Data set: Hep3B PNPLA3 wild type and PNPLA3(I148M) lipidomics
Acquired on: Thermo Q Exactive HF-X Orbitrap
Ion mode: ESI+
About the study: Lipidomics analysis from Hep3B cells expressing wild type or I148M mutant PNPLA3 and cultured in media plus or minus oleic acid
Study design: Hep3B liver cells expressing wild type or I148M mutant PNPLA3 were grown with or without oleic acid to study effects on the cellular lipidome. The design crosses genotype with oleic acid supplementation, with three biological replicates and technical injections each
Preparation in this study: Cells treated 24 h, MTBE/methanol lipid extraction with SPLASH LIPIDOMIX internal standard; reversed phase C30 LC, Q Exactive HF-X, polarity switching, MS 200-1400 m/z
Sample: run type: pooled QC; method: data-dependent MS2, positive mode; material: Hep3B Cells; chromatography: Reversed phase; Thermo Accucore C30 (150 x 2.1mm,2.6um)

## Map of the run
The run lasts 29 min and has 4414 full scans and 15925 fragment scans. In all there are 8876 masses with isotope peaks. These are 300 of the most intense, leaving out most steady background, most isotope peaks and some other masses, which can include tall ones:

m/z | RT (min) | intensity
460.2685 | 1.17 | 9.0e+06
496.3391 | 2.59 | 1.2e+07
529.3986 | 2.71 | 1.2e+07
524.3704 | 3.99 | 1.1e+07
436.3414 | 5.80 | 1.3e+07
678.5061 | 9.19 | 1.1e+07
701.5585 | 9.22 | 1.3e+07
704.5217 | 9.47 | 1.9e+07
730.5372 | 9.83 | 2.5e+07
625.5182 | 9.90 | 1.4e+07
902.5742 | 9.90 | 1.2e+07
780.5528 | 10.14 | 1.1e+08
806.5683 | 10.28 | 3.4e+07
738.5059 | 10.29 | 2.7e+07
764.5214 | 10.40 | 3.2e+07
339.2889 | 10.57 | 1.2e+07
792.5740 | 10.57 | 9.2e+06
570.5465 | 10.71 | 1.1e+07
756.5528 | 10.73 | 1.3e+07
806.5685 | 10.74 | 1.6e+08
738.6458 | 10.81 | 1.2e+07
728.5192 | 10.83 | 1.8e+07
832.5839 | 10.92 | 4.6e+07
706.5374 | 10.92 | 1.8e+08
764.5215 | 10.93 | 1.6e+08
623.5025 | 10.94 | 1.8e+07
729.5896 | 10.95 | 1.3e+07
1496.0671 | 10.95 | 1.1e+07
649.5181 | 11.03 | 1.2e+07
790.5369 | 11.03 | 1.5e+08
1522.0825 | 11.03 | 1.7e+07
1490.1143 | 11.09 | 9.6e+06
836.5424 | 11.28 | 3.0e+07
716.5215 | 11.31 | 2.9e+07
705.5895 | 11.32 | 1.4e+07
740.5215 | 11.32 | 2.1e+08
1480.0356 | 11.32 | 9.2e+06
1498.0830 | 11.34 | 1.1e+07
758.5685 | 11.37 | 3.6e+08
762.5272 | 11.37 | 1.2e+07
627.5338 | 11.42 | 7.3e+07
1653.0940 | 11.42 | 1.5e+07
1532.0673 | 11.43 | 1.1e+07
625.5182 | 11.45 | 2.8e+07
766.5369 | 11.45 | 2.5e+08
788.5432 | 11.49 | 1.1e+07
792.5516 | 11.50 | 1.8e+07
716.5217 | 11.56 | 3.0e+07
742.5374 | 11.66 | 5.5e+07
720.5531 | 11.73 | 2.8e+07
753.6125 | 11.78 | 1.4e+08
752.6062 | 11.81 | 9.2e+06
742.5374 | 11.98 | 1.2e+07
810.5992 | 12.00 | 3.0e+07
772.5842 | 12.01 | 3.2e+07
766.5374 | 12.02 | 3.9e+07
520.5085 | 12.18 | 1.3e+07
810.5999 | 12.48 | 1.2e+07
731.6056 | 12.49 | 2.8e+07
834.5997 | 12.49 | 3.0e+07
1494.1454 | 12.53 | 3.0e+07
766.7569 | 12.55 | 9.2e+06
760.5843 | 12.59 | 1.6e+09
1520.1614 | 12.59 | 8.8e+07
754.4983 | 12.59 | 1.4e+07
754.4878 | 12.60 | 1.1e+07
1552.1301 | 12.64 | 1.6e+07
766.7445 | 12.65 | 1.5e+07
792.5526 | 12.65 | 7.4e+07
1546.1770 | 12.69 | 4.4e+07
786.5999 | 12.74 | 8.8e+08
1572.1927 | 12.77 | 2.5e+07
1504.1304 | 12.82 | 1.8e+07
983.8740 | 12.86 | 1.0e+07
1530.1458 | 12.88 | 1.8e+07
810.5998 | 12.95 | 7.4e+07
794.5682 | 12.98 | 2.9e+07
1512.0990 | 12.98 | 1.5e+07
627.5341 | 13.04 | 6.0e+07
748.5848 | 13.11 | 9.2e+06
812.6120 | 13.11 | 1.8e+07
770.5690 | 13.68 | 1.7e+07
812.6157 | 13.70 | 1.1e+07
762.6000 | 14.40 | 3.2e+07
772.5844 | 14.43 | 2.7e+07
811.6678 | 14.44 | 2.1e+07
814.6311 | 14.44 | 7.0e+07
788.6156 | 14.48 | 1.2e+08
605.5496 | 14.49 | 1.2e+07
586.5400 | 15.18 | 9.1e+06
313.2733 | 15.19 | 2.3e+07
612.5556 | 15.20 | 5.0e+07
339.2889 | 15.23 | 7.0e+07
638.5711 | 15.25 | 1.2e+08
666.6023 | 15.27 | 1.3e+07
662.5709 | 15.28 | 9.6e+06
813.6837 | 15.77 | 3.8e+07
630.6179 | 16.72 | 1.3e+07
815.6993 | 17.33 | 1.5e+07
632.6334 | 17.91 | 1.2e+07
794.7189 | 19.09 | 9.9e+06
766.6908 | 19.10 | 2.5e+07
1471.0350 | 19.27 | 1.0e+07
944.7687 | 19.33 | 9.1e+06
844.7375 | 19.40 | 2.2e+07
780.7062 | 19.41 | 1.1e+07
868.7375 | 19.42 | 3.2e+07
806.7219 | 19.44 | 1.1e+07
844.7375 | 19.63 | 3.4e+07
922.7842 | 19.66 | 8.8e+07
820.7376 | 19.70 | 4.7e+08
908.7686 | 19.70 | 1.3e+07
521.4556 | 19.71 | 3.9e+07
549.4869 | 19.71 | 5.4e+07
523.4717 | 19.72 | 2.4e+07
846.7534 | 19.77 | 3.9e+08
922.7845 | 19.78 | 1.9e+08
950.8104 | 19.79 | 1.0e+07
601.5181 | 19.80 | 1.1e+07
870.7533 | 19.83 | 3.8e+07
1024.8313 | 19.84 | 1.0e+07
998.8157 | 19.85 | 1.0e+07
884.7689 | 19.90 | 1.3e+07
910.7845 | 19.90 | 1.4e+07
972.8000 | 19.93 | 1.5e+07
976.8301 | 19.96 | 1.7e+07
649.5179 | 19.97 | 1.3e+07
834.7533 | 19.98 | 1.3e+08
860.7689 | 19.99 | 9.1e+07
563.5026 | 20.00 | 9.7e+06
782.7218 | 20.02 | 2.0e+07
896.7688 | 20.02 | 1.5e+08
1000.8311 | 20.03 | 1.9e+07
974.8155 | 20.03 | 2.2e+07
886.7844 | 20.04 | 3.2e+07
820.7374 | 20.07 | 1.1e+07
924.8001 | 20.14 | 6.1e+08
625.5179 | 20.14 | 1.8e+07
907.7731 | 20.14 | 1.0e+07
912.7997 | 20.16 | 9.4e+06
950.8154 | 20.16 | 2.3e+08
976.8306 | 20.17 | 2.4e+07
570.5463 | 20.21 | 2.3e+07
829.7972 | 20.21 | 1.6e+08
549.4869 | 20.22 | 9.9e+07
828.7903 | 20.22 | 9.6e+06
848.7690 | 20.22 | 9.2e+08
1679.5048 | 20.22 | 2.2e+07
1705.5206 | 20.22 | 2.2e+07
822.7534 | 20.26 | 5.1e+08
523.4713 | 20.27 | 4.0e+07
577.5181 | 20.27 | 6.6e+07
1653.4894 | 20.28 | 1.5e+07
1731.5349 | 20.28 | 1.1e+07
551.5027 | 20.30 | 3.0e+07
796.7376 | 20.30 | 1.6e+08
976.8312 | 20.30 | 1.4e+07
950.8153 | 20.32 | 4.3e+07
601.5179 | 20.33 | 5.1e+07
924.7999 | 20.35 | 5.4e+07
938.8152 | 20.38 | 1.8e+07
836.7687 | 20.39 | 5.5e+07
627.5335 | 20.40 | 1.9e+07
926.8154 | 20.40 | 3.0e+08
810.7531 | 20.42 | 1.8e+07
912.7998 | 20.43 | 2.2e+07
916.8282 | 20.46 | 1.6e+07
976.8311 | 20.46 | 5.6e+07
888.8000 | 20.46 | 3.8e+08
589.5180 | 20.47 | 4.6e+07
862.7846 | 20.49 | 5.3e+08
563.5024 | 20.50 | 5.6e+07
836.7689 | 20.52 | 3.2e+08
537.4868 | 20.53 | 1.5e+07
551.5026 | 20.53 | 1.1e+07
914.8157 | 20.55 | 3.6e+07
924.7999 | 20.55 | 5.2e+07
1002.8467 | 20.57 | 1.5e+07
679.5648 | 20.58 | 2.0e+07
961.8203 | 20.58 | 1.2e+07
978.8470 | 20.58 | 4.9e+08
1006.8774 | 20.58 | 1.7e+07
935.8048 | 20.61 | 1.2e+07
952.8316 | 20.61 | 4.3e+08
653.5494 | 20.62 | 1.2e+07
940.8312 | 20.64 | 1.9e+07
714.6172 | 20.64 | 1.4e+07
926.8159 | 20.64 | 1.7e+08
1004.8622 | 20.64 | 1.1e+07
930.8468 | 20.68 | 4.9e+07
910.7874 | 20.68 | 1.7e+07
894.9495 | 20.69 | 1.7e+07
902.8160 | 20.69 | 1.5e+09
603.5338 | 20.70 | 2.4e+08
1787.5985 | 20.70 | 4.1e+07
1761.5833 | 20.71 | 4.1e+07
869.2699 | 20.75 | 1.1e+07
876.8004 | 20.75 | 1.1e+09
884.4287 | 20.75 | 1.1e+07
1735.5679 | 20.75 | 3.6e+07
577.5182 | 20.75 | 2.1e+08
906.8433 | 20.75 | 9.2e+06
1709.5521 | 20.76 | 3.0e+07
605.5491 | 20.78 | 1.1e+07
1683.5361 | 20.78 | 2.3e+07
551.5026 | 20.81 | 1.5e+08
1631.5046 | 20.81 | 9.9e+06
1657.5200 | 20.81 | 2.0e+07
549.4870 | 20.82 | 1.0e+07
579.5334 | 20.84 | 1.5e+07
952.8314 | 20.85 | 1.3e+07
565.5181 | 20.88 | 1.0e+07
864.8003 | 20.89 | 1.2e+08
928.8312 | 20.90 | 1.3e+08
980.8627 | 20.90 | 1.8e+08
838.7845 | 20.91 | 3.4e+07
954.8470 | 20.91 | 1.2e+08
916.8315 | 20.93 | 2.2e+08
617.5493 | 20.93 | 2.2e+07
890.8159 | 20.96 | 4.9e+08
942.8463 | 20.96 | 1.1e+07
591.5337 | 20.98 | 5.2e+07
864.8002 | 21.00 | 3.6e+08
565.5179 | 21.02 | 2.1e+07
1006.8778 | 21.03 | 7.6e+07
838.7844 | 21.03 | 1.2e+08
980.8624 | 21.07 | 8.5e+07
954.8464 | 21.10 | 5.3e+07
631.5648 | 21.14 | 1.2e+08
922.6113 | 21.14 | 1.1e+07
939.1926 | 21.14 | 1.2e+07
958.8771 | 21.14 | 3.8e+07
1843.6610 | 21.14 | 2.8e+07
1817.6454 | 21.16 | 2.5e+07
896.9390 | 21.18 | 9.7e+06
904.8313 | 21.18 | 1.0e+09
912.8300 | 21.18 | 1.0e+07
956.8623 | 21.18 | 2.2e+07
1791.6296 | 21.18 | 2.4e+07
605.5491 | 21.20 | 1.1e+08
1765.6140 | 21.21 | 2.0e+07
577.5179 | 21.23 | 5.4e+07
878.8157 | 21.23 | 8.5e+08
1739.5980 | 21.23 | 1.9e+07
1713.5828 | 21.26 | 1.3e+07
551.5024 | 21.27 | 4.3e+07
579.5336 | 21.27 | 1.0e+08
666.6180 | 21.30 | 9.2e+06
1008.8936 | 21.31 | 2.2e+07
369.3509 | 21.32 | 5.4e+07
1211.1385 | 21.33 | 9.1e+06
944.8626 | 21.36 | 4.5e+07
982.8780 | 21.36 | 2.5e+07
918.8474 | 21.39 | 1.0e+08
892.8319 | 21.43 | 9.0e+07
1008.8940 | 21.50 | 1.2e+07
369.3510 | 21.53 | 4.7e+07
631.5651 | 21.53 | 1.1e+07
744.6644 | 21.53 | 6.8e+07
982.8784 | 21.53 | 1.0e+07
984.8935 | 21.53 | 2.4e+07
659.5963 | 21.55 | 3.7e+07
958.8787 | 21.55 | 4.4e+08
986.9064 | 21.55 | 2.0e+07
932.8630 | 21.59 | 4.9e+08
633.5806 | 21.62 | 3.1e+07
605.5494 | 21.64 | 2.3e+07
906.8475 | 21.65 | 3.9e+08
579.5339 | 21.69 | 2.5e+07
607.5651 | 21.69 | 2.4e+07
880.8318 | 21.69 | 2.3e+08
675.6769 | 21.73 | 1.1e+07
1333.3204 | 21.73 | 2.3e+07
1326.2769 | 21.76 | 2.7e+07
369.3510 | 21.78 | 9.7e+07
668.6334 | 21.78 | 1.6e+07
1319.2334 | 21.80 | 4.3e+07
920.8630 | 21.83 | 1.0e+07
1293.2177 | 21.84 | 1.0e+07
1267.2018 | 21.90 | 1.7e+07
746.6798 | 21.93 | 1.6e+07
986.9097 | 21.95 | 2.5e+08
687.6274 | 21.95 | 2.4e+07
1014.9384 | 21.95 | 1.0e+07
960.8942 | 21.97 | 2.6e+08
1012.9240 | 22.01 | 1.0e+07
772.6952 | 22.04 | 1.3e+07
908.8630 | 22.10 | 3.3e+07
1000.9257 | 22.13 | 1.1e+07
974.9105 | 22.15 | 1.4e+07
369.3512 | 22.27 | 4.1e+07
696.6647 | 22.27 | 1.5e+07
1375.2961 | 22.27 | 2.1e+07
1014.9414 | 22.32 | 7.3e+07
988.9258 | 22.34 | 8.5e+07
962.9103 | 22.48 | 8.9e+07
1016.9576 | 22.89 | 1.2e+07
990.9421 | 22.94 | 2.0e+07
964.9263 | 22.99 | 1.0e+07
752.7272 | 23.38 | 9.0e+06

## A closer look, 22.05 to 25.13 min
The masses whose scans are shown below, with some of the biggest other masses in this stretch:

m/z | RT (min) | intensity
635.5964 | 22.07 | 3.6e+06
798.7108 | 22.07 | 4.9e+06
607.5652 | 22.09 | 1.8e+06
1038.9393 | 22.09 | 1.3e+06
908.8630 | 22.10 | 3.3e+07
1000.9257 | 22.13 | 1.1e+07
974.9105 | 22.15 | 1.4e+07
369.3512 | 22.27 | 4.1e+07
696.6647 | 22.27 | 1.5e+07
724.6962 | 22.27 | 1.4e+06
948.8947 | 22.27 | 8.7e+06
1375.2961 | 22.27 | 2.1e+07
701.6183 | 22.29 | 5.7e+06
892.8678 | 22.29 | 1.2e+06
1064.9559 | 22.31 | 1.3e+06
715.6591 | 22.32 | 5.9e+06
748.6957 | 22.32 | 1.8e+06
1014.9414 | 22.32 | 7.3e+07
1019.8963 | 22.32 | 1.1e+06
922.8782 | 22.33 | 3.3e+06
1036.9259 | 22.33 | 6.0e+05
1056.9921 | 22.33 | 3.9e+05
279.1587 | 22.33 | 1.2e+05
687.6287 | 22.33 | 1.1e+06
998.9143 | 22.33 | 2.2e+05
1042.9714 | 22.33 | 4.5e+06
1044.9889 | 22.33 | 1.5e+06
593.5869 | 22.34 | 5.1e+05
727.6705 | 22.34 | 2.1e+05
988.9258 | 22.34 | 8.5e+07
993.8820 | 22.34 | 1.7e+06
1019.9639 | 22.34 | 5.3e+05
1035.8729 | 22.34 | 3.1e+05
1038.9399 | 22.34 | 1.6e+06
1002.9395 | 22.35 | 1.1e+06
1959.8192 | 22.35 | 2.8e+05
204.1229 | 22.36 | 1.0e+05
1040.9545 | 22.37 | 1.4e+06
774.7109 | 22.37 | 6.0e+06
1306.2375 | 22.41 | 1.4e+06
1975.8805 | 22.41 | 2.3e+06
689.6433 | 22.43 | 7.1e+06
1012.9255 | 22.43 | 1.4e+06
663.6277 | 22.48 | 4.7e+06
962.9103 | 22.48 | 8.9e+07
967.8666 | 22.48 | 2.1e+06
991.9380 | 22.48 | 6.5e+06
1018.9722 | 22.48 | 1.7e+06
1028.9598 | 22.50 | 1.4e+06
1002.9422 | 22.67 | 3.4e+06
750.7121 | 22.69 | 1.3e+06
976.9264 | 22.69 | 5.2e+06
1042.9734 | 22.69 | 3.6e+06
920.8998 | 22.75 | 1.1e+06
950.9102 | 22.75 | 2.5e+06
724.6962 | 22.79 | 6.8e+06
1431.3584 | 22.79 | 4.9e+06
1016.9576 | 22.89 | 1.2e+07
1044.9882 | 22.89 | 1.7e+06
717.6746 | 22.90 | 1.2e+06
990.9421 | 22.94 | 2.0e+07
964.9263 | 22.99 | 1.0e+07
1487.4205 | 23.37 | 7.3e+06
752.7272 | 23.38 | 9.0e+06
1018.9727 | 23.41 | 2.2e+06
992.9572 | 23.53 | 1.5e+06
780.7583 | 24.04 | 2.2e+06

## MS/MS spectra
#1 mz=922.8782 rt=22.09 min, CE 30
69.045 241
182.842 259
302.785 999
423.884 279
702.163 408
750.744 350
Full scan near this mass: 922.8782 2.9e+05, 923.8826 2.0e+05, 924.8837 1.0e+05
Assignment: Tentative composition C58H116NO6+. Much of the strong signal is not assigned to this ion.

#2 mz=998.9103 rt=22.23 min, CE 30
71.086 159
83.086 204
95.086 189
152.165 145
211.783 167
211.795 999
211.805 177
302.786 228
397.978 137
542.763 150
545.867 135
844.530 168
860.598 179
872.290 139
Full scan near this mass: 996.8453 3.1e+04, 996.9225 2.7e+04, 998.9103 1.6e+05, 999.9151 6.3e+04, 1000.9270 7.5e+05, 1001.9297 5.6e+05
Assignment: Tentative composition C64H120NO6+. Much of the strong signal is not assigned to this ion.

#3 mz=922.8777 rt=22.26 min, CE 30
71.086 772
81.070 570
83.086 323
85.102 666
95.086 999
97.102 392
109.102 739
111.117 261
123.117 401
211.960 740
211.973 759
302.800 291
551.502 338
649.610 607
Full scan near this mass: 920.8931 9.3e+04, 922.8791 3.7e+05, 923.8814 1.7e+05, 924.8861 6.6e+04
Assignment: Tentative composition C58H116NO6+.
Peak assignments: 123.117 C9H15+; 111.117 C8H15+; 109.102 C8H13+; 97.102 C7H13+; 95.086 C7H11+; 85.102 C6H13+; 83.086 C6H11+; 81.070 C6H9+; 71.086 C5H11+

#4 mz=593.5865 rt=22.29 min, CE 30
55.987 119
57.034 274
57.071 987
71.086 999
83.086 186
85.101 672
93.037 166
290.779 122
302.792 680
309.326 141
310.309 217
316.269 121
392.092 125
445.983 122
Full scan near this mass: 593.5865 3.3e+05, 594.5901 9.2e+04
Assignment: Formula: undetermined. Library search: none.

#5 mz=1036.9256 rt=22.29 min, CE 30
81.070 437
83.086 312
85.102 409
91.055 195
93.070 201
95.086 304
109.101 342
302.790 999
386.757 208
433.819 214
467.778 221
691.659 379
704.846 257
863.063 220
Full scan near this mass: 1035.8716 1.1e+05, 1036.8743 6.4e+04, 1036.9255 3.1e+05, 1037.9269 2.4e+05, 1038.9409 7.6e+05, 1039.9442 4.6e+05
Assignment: Tentative composition C65H123NNaO6+. Another ion of the same compound would help confirm this.

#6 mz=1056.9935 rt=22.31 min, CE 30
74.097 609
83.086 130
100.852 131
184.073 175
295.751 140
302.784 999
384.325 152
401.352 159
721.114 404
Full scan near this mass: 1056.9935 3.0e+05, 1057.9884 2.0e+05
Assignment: Formula: undetermined. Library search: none.

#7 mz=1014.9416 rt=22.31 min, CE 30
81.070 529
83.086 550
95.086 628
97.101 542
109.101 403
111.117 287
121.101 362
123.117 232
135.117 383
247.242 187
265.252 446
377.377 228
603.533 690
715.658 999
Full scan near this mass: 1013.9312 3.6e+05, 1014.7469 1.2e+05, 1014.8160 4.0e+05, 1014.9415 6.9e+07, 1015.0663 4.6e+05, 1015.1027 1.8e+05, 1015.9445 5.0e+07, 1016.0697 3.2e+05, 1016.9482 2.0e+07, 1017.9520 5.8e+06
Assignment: triacylglycerol; TG 62:3; C65H120O6; [M+NH4]+. Sum composition; the individual chains are not resolved.
Peak assignments: 247.242 C18H31+; 135.117 C10H15+; 123.117 C9H15+; 121.101 C9H13+; 111.117 C8H15+; 109.101 C8H13+; 97.101 C7H13+; 95.086 C7H11+; 83.086 C6H11+; 81.070 C6H9+

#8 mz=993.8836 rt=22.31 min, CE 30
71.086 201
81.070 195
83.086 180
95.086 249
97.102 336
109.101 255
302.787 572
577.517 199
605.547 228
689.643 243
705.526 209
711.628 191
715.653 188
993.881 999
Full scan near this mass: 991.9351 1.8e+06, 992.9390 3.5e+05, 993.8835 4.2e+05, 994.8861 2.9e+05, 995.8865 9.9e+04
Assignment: Tentative composition C65H117O6+.

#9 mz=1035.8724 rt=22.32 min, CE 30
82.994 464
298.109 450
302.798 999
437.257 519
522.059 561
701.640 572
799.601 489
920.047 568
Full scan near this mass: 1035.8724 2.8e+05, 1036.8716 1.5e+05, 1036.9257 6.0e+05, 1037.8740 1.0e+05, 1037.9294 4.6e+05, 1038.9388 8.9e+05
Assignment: Comes out with scan 7, and together they fit one molecule, C65H120O6, as [M+NH4]+ there and [M+K]+ here. The ion is then C65H120KO6+.

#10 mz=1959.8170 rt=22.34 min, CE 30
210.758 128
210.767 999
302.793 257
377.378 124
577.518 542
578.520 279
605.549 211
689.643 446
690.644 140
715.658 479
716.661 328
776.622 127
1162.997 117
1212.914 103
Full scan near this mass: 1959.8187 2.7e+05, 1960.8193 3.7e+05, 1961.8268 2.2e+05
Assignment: Ion formula C126H240NO12+; adduct and structure open. Another ion of the same compound would help confirm this. Much of the strong signal is not assigned to this ion.

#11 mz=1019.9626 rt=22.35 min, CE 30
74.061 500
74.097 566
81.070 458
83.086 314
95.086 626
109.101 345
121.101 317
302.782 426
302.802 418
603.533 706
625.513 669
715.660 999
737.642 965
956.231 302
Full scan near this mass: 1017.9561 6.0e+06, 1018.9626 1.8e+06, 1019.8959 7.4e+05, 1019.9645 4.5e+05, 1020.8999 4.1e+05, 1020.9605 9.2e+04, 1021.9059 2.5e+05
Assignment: Formula: undetermined. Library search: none. The spectrum may be mixed.

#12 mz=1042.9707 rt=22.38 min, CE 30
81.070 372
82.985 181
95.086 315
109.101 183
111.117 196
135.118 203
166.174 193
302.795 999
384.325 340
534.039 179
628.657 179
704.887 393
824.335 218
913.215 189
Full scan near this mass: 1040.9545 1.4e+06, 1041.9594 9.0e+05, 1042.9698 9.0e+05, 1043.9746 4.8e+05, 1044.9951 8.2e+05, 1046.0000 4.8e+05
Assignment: Formula: undetermined. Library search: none.

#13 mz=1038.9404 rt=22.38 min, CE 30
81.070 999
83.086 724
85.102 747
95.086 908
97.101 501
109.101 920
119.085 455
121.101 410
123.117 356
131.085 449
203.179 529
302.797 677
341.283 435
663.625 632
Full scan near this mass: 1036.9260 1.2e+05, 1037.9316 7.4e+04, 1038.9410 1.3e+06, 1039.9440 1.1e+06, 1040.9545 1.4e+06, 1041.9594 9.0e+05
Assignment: Ion C67H124NO6+, likely [M+NH4]+ of C67H120O6; structure open. Class: Glycerolipids.
Peak assignments: 203.179 C15H23+; 131.085 C10H11+; 123.117 C9H15+; 121.101 C9H13+; 119.085 C9H11+; 109.101 C8H13+; 97.101 C7H13+; 95.086 C7H11+; 85.102 C6H13+; 83.086 C6H11+; 81.070 C6H9+

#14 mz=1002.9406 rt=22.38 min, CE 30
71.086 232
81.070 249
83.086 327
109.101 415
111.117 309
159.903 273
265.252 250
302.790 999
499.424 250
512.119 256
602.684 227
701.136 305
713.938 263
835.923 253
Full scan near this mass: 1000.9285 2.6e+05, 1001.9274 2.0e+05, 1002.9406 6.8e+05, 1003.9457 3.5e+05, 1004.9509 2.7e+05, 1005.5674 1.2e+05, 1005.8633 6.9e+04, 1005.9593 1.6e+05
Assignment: Tentative composition C64H124NO6+.

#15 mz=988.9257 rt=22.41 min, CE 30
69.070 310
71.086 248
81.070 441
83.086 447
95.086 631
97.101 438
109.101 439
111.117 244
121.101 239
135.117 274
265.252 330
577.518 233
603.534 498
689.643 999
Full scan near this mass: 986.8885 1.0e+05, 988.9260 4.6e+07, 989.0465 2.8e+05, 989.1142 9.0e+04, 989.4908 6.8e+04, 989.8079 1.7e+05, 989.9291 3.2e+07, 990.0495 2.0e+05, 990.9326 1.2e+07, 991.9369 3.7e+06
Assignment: triacylglycerol; TG 60:2; C63H118O6; [M+NH4]+.
Peak assignments: 135.117 C10H15+; 121.101 C9H13+; 111.117 C8H15+; 109.101 C8H13+; 97.101 C7H13+; 95.086 C7H11+; 83.086 C6H11+; 81.070 C6H9+; 71.086 C5H11+; 69.070 C5H9+

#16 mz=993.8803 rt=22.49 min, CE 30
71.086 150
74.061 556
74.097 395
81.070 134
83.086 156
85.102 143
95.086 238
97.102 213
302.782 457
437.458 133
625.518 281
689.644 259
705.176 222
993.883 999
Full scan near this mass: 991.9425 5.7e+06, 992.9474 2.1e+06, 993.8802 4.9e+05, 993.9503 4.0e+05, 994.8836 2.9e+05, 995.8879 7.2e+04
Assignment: Comes out with scan 15, and together they fit one molecule, C63H118O6, as [M+NH4]+ there and [M+Na]+ here. That would make the ion C63H118NaO6+.

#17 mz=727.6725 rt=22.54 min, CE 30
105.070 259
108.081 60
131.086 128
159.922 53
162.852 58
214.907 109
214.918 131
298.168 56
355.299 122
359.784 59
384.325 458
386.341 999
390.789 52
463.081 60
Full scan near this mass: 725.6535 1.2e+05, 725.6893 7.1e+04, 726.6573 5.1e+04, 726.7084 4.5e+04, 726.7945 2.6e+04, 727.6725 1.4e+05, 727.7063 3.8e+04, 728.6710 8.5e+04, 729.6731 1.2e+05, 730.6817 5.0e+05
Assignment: Candidate ion formulas, none certain: C45H92O4P+, score 0.13. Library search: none.

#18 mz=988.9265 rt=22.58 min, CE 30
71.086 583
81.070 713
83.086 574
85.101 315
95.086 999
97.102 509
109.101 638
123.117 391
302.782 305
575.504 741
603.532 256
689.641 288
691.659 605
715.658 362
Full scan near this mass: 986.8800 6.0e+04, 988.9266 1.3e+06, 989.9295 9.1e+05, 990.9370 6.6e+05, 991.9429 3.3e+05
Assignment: Level 3: TG 60:2 | C63H118O6 | [M+NH4]+.
Peak assignments: 575.504 C37H67O4+; 123.117 C9H15+; 109.101 C8H13+; 97.102 C7H13+; 95.086 C7H11+; 85.101 C6H13+; 83.086 C6H11+; 81.070 C6H9+; 71.086 C5H11+

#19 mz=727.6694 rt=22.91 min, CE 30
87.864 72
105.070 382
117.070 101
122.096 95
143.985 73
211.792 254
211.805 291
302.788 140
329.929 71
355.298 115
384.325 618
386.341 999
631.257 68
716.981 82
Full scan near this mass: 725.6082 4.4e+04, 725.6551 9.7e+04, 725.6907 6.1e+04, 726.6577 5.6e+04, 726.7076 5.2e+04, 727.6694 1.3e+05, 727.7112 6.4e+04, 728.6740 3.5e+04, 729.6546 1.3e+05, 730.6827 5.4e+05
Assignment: Formula: undetermined. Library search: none.

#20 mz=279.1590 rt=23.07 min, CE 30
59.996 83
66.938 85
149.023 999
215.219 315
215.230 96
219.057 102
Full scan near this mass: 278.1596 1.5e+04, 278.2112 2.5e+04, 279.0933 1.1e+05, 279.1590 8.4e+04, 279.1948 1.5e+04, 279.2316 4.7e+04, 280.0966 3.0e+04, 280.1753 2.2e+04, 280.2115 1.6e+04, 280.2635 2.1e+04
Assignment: Tentative composition C16H23O4+. Class: Benzene and substituted derivatives. The spectrum may be mixed.
Peak assignments: 149.023 C8H5O3+
Possible structures for C16H22O4 [M+H]+ (probability): Dibutyl phthalate, CCCCOC(=O)c1ccccc1C(=O)OCCCC: 12%; none of these: 88%

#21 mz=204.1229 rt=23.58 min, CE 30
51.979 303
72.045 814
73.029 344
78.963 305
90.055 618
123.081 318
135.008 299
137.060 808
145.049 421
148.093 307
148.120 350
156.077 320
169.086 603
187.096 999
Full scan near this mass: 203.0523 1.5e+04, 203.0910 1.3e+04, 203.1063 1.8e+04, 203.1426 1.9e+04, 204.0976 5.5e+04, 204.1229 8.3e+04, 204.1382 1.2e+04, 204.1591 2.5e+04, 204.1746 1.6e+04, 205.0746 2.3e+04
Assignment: Tentative composition C9H18NO4+. The spectrum may be mixed.
Peak assignments: 187.096 C9H15O4+ loss of NH3; 169.086 C9H13O3+ loss of H2O + NH3; 145.049 C6H9O4+ loss of C3H9N; 137.060 C8H9O2+; 123.081 C8H11O+; 90.055 C3H8NO2+; 73.029 C3H5O2+; 72.045 C3H6NO+

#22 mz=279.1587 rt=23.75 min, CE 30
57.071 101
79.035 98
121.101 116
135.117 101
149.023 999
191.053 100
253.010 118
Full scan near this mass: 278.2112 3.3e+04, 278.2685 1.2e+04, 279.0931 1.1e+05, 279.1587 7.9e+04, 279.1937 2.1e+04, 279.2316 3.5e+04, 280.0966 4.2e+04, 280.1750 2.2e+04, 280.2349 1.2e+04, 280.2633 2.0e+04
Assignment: Ion C16H23O4+, likely [M+H]+ of C16H22O4; structure open. Class: Benzene and substituted derivatives.
Peak assignments: 149.023 C8H5O3+; 135.117 C10H15+; 121.101 C9H13+; 57.071 C4H9+
Possible structures for C16H22O4 [M+H]+ (probability): Dibutyl phthalate, CCCCOC(=O)c1ccccc1C(=O)OCCCC: 29%; Octyl hydrogen phthalate, CCCCCCCCOC(=O)c1ccccc1C(=O)O: 5%; Diisobutyl phthalate, CC(C)COC(=O)c1ccccc1C(=O)OCC(C)C: 4%; none of these: 62%

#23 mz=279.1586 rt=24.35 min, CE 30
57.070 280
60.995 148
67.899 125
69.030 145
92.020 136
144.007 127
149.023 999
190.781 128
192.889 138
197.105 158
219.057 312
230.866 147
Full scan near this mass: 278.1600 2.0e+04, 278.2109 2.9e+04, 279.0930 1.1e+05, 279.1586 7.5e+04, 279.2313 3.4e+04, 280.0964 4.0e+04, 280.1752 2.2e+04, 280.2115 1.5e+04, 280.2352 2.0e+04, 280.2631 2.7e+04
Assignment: Tentative composition C16H23O4+. The spectrum may be mixed.

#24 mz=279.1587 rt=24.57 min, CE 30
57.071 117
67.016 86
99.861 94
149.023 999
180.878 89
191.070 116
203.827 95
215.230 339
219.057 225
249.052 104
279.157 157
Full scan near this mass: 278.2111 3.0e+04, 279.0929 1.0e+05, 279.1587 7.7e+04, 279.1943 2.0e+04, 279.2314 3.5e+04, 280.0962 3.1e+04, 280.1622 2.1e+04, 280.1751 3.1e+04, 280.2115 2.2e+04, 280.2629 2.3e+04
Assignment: Ion formula C16H23O4+; adduct and structure open. Class: Benzene and substituted derivatives. A better scan would help confirm this. The spectrum may be mixed.
Peak assignments: 279.157 C16H23O4+ precursor; 191.070 C11H11O3+ loss of C5H12O; 149.023 C8H5O3+; 57.071 C4H9+
Possible structures for C16H22O4 [M+H]+ (probability): Octyl hydrogen phthalate, CCCCCCCCOC(=O)c1ccccc1C(=O)O: 11%; Diisobutyl phthalate, CC(C)COC(=O)c1ccccc1C(=O)OCC(C)C: 4%; Dibutyl phthalate, CCCCOC(=O)c1ccccc1C(=O)OCCCC: 3%; none of these: 82%

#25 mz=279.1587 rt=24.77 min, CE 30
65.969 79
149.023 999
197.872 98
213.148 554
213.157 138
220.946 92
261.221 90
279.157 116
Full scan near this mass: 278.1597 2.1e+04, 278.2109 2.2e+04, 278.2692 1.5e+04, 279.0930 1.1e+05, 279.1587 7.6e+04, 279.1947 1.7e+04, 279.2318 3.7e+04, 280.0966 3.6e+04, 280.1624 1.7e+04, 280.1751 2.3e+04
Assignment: Ion formula C16H23O4+; adduct and structure open.
Peak assignments: 279.157 C16H23O4+ precursor; 213.148 C12H21O3+ loss of C4H2O; 149.023 C8H5O3+
Possible structures for C16H22O4 [M+H]+ (probability): Octyl hydrogen phthalate, CCCCCCCCOC(=O)c1ccccc1C(=O)O: 13%; Diisobutyl phthalate, CC(C)COC(=O)c1ccccc1C(=O)OCC(C)C: 4%; Dibutyl phthalate, CCCCOC(=O)c1ccccc1C(=O)OCCCC: 4%; none of these: 79%

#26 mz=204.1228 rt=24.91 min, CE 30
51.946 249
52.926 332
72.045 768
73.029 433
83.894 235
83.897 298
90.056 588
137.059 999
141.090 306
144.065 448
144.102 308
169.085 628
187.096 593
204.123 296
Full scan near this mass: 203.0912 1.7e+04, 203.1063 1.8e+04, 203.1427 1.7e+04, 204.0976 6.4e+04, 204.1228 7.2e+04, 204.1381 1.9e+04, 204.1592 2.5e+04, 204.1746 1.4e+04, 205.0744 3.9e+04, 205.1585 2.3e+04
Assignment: Tentative composition C9H18NO4+. The spectrum may be mixed.
Peak assignments: 204.123 C9H18NO4+ precursor; 187.096 C9H15O4+ loss of NH3; 169.085 C9H13O3+ loss of H2O + NH3; 144.102 C7H14NO2+ loss of C2H4O2; 144.065 C6H10NO3+ loss of C3H8O; 141.090 C8H13O2+ loss of CH5NO2; 137.059 C8H9O2+; 90.056 C3H8NO2+; 73.029 C3H5O2+; 72.045 C3H6NO+

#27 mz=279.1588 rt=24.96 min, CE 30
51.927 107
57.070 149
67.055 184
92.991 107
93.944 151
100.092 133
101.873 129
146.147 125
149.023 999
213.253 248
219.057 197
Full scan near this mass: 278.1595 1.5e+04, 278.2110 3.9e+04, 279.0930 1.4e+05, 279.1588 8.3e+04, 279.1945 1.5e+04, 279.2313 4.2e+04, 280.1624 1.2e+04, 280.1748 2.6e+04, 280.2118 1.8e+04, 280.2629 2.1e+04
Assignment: [M+H]+ of C16H22O4; a weak lead is Dibutyl phthalate, CCCCOC(=O)c1ccccc1C(=O)OCCCC or something close to it. Class: Benzene and substituted derivatives. The spectrum may be mixed.
Peak assignments: 149.023 C8H5O3+; 67.055 C5H7+; 57.070 C4H9+
Possible structures for C16H22O4 [M+H]+ (probability): Dibutyl phthalate, CCCCOC(=O)c1ccccc1C(=O)OCCCC: 47%; Diisobutyl phthalate, CC(C)COC(=O)c1ccccc1C(=O)OCC(C)C: 5%; none of these: 48%

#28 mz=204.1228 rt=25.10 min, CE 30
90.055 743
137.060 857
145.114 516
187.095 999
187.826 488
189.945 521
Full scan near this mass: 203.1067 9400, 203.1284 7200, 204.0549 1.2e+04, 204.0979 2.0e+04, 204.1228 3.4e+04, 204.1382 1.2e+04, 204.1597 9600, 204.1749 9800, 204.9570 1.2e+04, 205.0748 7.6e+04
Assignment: Tentative composition C9H18NO4+. A better scan would help confirm this. The spectrum may be mixed.

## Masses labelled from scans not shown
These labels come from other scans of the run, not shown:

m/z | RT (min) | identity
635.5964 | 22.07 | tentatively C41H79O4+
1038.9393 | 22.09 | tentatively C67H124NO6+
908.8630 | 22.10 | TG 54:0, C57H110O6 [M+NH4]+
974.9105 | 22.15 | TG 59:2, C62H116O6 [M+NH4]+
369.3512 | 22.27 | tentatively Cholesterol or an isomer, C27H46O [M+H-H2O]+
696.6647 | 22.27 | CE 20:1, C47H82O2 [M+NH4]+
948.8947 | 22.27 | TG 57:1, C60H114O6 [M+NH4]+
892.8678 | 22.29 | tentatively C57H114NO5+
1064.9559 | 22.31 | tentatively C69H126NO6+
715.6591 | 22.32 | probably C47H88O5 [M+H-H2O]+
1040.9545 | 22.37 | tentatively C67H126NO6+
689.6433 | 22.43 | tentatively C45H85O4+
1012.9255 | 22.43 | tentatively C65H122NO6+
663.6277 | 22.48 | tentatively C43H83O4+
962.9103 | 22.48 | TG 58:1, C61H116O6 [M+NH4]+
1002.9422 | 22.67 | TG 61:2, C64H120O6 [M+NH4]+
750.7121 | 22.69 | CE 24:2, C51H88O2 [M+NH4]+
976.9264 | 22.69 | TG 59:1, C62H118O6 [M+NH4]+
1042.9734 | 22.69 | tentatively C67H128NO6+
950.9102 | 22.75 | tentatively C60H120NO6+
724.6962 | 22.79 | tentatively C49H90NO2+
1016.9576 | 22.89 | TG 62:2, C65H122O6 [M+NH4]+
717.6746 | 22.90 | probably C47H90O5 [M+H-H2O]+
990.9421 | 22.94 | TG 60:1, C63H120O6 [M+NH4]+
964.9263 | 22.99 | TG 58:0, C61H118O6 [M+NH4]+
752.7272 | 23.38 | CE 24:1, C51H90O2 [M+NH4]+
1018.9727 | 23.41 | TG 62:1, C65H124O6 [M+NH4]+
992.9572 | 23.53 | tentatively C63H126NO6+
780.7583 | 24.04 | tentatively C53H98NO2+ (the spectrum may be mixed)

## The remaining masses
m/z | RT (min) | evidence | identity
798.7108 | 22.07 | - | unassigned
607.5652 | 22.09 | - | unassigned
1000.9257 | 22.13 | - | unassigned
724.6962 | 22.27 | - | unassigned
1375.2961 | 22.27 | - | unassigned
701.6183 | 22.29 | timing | probably [M+Na]+ of the molecule that gives 696.6647 (CE 20:1)
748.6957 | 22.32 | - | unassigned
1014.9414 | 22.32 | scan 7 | TG 62:3, C65H120O6 [M+NH4]+
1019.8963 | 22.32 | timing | probably [M+Na]+ of the molecule that gives 1014.9414 (TG 62:3)
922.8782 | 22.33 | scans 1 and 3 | tentatively C58H116NO6+ (the spectrum may be mixed)
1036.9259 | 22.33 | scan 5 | tentatively C65H123NNaO6+
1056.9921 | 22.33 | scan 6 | unassigned
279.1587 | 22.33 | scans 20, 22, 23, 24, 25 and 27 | tentatively Dibutyl phthalate or an isomer, C16H22O4 [M+H]+ (the spectrum may be mixed), usually a lab contaminant
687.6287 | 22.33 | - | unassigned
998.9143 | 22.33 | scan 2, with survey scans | probably an isotope peak of 997.9146, and not the ion that its scan alone suggests
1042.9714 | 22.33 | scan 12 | unassigned
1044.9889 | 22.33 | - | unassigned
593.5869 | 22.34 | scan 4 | unassigned
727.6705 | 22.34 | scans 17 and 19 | unassigned
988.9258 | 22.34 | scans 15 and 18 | TG 60:2, C63H118O6 [M+NH4]+
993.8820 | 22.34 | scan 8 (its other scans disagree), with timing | tentatively C65H117O6+, though it may just be [M+Na]+ of the molecule that gives 988.9258 (TG 60:2)
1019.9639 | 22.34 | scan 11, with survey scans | probably an isotope peak of 1014.9414
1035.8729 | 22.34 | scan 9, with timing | probably [M+K]+ of the molecule that gives 1014.9414 (TG 62:3)
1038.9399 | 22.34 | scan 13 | probably C67H120O6 [M+NH4]+
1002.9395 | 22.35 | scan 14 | tentatively C64H124NO6+
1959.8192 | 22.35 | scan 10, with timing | probably [2M+NH4]+ of the molecule that gives 988.9258 (TG 60:2)
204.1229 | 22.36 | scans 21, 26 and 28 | tentatively C9H18NO4+ (the spectrum may be mixed)
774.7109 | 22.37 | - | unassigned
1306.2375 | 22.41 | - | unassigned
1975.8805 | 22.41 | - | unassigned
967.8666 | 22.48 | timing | probably [M+Na]+ of the molecule that gives 962.9103 (TG 58:1)
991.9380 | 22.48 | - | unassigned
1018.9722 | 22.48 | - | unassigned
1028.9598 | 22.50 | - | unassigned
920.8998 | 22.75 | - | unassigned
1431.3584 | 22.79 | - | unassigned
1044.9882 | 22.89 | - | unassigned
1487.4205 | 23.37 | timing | probably [2M+NH4]+ of the molecule that gives 752.7272 (CE 24:1)

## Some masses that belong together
- At 22.27 min, 2 masses probably come from one molecule, CE 20:1 (C47H82O2): 696.6647 [M+NH4]+ and 701.6183 [M+Na]+.
- At 22.32 min, 3 masses probably come from one molecule, TG 62:3 (C65H120O6): 1014.9414 [M+NH4]+, 1019.8963 [M+Na]+ and 1035.8729 [M+K]+.
- At 22.34 min, 2 masses probably come from one molecule, TG 60:2 (C63H118O6): 988.9258 [M+NH4]+ and 1959.8192 [2M+NH4]+.
- At 22.48 min, 2 masses probably come from one molecule, TG 58:1 (C61H116O6): 962.9103 [M+NH4]+ and 967.8666 [M+Na]+.
- At 23.38 min, 2 masses probably come from one molecule, CE 24:1 (C51H90O2): 752.7272 [M+NH4]+ and 1487.4205 [2M+NH4]+.